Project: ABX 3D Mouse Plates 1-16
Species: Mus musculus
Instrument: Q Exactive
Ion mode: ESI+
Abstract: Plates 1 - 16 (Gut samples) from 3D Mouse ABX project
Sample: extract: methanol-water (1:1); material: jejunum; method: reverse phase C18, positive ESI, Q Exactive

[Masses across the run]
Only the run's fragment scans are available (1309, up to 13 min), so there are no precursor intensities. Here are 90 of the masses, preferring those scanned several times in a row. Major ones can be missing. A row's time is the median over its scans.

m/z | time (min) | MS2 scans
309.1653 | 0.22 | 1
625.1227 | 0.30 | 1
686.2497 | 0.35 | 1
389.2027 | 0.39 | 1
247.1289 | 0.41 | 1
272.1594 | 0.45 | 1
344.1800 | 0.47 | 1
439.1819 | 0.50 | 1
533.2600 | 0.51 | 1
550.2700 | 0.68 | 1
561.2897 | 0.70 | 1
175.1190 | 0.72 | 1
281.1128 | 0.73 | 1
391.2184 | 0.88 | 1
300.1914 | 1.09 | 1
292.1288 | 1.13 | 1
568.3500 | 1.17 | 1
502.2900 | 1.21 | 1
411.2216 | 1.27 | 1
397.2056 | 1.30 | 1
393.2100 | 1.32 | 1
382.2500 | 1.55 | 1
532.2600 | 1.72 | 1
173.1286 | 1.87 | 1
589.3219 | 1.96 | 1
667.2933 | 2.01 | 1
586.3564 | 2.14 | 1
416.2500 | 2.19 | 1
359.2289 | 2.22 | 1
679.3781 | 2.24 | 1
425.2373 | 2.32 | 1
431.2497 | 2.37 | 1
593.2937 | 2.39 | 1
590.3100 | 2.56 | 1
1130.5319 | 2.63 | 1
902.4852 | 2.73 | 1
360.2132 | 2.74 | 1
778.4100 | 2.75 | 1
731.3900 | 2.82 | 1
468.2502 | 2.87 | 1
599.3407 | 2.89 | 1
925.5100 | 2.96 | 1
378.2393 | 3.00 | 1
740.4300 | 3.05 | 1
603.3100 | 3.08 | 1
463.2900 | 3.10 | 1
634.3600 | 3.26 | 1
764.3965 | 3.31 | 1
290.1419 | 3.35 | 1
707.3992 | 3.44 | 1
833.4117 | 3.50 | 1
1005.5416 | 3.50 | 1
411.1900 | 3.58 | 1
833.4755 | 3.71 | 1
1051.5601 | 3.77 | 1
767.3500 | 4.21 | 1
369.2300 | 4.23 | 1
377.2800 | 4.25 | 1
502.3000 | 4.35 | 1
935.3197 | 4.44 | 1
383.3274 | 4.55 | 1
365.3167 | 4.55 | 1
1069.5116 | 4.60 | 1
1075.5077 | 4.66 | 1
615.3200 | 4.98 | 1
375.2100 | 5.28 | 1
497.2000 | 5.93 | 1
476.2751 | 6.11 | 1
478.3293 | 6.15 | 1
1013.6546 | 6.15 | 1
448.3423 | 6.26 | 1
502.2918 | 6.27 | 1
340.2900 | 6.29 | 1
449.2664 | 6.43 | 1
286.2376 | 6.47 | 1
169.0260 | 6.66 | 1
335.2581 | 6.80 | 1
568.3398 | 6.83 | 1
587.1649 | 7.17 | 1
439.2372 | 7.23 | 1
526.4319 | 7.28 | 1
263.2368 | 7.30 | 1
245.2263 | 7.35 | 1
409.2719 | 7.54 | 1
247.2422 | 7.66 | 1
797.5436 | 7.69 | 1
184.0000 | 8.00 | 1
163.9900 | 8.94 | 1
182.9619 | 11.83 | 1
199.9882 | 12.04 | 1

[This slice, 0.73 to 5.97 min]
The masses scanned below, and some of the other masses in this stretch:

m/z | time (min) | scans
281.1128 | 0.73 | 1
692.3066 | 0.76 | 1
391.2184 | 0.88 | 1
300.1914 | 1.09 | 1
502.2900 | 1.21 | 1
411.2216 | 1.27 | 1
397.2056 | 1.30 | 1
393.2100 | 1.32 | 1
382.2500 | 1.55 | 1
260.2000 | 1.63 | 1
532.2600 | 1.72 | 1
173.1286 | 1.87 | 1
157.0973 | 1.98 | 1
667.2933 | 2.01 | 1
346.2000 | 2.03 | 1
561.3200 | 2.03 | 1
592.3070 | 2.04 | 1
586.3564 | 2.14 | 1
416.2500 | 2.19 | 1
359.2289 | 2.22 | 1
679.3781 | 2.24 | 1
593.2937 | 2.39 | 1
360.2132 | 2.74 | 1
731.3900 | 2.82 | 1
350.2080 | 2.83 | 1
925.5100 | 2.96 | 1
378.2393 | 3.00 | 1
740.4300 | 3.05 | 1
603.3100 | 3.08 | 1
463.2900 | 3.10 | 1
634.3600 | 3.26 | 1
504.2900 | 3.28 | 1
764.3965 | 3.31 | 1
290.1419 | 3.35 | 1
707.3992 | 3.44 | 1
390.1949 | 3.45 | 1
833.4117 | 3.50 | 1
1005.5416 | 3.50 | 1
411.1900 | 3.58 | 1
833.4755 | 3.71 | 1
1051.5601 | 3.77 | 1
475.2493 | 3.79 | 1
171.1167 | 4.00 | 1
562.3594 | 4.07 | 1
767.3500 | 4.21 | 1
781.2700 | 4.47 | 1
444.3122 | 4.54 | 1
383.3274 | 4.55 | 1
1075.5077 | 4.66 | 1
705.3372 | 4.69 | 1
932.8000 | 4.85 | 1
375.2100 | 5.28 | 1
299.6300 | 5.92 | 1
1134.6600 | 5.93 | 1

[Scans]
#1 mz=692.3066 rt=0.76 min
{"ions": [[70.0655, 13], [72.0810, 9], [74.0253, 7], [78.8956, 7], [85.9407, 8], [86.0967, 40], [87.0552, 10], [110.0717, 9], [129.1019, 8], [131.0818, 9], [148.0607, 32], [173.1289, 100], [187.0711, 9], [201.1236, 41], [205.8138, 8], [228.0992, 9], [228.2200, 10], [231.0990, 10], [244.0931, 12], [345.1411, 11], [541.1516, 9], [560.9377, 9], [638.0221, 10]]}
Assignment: Assigned product ions: 201.1236 C9H17N2O3+, 173.1289 C8H17N2O2+, 148.0607 C5H10NO4+, 86.0967 C5H12N+. Ion C27H46N7O14+, likely [M+H]+ of C27H45N7O14; structure open. Likely class: Polypeptides.

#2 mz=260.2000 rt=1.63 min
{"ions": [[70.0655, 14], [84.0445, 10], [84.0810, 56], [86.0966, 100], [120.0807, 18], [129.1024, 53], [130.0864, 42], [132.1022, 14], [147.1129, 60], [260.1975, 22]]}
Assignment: Small ions: 120.0807 C8H10N+, 86.0966 C5H12N+, 84.0810 C5H10N+, 84.0445 C4H6NO+, 70.0655 C4H8N+. Formula: undetermined. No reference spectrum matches.

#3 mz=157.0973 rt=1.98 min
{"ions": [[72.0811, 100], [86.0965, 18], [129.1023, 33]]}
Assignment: Peaks explained: 86.0965 C5H12N+, 72.0811 C4H10N+. Ion formula C7H13N2O2+; adduct and structure open.

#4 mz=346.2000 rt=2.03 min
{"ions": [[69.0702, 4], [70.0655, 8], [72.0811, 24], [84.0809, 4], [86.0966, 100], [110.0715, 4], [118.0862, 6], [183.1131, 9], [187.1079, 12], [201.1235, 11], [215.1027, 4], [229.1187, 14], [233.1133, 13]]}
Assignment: Small ions: 118.0862 C5H12NO2+, 86.0966 C5H12N+, 72.0811 C4H10N+, 70.0655 C4H8N+. Formula: undetermined. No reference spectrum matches.

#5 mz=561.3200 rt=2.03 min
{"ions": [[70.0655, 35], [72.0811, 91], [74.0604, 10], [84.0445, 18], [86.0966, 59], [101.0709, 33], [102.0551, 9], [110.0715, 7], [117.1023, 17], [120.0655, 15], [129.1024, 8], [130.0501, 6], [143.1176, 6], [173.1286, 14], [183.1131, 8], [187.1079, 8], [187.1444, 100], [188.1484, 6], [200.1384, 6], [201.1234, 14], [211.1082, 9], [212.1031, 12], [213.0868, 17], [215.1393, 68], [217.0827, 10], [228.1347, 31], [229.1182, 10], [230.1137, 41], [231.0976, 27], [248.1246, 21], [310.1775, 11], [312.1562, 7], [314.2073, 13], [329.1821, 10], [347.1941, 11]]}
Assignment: Ion C27H42N7O6+, likely [M+H]+ of C27H41N7O6; structure open. The selected precursor is its M+1 isotope peak.

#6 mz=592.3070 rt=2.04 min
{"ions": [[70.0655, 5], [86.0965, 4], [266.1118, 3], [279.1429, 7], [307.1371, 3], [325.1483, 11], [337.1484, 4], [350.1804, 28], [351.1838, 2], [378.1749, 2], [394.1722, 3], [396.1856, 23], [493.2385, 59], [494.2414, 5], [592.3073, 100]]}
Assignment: Peaks explained: 493.2385 C20H34N6NaO7+, 279.1429 C11H20N4NaO3+. Ion formula probably C25H43N7NaO8+.

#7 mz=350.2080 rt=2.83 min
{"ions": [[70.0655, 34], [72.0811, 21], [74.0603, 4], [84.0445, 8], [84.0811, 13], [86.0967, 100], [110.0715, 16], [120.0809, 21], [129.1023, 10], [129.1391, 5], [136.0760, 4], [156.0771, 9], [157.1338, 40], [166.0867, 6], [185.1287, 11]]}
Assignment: Assigned ions: 157.1338 C8H17N2O+, 86.0967 C5H12N+. Ion C18H28N3O4+, likely [M+H]+ of C18H27N3O4; structure open. Likely class: Polypeptides.
Ranked candidates for C18H27N3O4 [M+H]+: Leu-Ala-Phe, CC(C)CC(N)C(=O)NC(C)C(=O)NC(Cc1ccccc1)C(=O)O 0.08; Ala-Ile-Phe, CCC(C)C(NC(=O)C(C)N)C(=O)NC(Cc1ccccc1)C(=O)O 0.04; other 0.88

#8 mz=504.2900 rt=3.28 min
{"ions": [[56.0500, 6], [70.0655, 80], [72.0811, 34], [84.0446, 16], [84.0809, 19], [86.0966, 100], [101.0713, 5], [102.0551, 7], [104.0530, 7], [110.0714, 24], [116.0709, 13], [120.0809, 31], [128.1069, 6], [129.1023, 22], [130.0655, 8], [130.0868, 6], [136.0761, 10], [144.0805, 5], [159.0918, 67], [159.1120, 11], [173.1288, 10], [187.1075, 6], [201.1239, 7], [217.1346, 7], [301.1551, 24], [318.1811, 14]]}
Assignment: Small ions: 159.0918 C10H11N2+, 120.0809 C8H10N+, 86.0966 C5H12N+, 72.0811 C4H10N+, 70.0655 C4H8N+. Tentative formulas, best first: C27H42N3O4S+, score 0.10. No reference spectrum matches.

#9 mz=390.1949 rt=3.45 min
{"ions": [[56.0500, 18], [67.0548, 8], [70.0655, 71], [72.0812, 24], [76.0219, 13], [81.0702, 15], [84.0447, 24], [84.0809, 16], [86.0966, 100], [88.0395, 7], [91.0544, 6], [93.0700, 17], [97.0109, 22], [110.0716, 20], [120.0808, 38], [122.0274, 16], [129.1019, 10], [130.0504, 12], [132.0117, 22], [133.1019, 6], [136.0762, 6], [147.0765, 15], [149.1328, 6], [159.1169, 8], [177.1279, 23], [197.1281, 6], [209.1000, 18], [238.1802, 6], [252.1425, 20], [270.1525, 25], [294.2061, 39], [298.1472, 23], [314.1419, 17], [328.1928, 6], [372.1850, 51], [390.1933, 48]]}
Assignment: Peaks explained: 372.1850 C18H30NO5S+, 294.2061 C17H28NO3+, 270.1525 C14H24NO2S+, 120.0808 C8H10N+, 86.0966 C5H12N+, 70.0655 C4H8N+. Ion formula probably C18H32NO6S+.

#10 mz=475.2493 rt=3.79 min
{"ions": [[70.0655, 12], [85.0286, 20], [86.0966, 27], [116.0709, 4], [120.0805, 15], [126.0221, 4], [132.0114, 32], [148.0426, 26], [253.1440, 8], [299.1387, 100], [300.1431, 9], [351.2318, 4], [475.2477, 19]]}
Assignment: Ion formula probably C22H39N2O7S+. A better scan would help confirm this.

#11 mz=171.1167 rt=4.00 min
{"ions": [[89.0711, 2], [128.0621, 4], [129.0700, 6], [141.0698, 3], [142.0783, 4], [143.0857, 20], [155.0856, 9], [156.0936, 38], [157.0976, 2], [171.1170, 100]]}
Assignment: Fragment formulas: 155.0856 C12H11+, 143.0857 C11H11+, 129.0700 C10H9+. Ion formula C13H15+; adduct and structure open.

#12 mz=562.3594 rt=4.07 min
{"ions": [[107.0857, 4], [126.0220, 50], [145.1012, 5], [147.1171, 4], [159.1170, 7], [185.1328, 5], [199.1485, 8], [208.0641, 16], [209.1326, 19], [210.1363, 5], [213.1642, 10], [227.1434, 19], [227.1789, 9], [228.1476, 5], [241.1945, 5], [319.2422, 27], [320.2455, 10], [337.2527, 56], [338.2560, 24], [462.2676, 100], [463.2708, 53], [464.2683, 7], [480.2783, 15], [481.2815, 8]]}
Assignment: Ion formula probably C28H53N2O7S+. The selected precursor is its M+1 isotope peak.

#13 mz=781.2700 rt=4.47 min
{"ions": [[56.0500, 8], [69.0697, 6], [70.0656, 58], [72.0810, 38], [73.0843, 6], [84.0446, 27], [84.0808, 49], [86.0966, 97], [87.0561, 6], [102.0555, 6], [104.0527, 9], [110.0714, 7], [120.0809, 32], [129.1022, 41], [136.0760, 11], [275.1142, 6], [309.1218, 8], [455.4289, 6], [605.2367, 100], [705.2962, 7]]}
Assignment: Mass differences fit C6H8O6 to 605.2367. Ion C39H42N4NaO12+, likely [M+Na]+ of C39H42N4O12; structure open. Likely class: Tetrapyrroles and derivatives. This ion alone may not settle the call.

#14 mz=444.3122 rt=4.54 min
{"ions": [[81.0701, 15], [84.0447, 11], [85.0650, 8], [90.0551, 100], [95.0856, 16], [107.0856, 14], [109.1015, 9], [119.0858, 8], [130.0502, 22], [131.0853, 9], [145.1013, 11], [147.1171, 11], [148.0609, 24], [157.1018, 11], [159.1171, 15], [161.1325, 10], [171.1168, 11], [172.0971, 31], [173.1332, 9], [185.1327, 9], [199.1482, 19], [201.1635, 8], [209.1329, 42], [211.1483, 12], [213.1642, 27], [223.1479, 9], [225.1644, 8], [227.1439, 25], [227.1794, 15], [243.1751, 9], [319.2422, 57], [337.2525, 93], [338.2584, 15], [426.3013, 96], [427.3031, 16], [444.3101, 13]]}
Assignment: Losses: H2O (water) to 426.3013. [M+H-2H2O]+ of Ala-CA (C27H45NO6); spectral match. CC12C(O)CC3C(C(O)CC4CC(O)CCC43C)C1CCC2C(C)CCC(=O)NC(C)C(=O)O The spectrum does not separate it from Ala-aMCA (CC(NC(=O)CCC(C)C1CCC2C3C(O)C(O)C4CC(O)CCC4(C)C3CCC12C)C(=O)O).

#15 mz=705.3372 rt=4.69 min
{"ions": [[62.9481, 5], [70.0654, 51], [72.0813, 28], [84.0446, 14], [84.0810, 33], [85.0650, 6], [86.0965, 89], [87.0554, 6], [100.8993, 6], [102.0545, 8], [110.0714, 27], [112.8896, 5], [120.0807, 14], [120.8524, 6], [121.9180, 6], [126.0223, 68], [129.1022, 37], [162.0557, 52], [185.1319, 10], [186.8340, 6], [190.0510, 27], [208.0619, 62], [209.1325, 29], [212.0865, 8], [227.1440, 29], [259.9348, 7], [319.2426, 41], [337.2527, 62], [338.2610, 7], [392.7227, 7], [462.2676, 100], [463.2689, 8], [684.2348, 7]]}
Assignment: Peaks explained: 208.0619 C11H6N5+, 110.0714 C5H8N3+, 86.0965 C5H12N+, 84.0810 C5H10N+, 72.0813 C4H10N+, 70.0654 C4H8N+. C38H44F3N6O4+ fits the precursor's mass; [M+H]+ of C38H43F3N6O4. Structure not assigned.

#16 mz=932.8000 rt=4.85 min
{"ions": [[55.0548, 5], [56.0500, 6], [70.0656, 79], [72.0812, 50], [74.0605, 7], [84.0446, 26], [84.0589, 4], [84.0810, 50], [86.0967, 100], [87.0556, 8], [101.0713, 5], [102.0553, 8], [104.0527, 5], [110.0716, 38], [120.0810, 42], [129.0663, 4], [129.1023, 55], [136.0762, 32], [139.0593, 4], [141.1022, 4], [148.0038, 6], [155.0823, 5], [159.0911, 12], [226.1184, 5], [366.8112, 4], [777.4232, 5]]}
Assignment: Small ions: 120.0810 C8H10N+, 86.0967 C5H12N+, 84.0810 C5H10N+, 72.0812 C4H10N+, 70.0656 C4H8N+. Formula: undetermined. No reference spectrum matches.

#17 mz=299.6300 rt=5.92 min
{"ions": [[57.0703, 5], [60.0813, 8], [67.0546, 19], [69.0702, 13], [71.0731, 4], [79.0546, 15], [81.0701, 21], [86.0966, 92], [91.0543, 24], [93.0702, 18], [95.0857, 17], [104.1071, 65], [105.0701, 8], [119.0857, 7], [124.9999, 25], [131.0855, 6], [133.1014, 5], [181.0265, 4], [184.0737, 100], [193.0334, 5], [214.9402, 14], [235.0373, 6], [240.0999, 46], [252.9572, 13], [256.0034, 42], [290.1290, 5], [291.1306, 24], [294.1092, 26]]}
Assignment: Small ions: 93.0702 C7H9+, 91.0543 C7H7+, 86.0966 C5H12N+, 81.0701 C6H9+, 67.0546 C5H7+. Formula: undetermined. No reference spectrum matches.

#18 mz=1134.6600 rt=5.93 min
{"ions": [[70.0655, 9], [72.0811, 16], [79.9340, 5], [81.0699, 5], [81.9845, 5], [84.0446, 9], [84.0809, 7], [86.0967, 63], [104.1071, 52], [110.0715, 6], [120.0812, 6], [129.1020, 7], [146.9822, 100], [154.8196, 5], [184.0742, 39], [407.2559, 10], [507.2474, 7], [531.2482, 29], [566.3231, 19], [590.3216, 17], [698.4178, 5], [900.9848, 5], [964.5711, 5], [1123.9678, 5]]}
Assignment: Small ions: 104.1071 C5H14NO+, 86.0967 C5H12N+, 84.0446 C4H6NO+, 72.0811 C4H10N+, 70.0655 C4H8N+. Formula: undetermined. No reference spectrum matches.

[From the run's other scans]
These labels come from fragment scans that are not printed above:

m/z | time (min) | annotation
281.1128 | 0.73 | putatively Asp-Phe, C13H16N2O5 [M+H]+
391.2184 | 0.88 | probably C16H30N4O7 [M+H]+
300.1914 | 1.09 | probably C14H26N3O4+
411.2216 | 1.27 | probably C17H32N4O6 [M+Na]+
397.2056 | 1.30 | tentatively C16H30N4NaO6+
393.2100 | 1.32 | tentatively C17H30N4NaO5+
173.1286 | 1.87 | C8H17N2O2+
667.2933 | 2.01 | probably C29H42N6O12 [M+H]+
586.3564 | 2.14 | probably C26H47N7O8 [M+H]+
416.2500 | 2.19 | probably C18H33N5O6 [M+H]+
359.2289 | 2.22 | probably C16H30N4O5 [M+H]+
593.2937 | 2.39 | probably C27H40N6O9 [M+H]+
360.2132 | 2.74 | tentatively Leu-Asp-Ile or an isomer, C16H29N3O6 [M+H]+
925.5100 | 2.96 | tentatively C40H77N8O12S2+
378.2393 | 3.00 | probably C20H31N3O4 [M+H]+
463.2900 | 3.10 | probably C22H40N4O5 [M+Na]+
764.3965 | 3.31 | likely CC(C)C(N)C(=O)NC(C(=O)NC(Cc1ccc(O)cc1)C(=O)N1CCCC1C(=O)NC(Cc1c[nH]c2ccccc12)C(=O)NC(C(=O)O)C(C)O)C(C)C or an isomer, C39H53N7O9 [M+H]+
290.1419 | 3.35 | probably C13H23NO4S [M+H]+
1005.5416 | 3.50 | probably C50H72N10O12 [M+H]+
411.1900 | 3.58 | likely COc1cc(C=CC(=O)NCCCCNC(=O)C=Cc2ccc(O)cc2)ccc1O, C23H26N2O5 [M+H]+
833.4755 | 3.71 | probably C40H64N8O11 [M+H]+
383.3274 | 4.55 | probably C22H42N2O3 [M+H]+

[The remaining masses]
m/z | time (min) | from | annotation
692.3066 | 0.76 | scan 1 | probably C27H45N7O14 [M+H]+
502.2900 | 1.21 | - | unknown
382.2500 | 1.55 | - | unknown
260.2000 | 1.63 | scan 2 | unknown
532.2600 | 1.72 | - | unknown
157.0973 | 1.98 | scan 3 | C7H13N2O2+
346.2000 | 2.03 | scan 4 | unknown
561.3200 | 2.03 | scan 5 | perhaps an isotope peak of C27H42N7O6+
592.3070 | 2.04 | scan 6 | tentatively C25H43N7NaO8+
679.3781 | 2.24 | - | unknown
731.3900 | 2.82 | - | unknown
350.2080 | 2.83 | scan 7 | probably C18H27N3O4 [M+H]+
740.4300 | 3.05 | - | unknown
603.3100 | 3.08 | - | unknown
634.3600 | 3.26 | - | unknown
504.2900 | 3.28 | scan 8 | unknown
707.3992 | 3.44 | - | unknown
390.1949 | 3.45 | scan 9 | tentatively C18H32NO6S+
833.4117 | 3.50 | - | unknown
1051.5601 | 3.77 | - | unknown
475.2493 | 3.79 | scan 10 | tentatively C22H39N2O7S+
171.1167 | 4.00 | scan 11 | C13H15+
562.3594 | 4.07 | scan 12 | perhaps an isotope peak of C28H53N2O7S+
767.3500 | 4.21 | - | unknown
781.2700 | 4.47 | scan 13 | probably C39H42N4O12 [M+Na]+
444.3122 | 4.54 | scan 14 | putatively Ala-CA or an isomer, C27H45NO6 [M+H-2H2O]+
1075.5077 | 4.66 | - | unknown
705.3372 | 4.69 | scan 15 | probably C38H43F3N6O4 [M+H]+
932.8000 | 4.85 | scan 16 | unknown
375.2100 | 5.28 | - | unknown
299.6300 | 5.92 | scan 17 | unknown
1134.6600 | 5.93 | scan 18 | unknown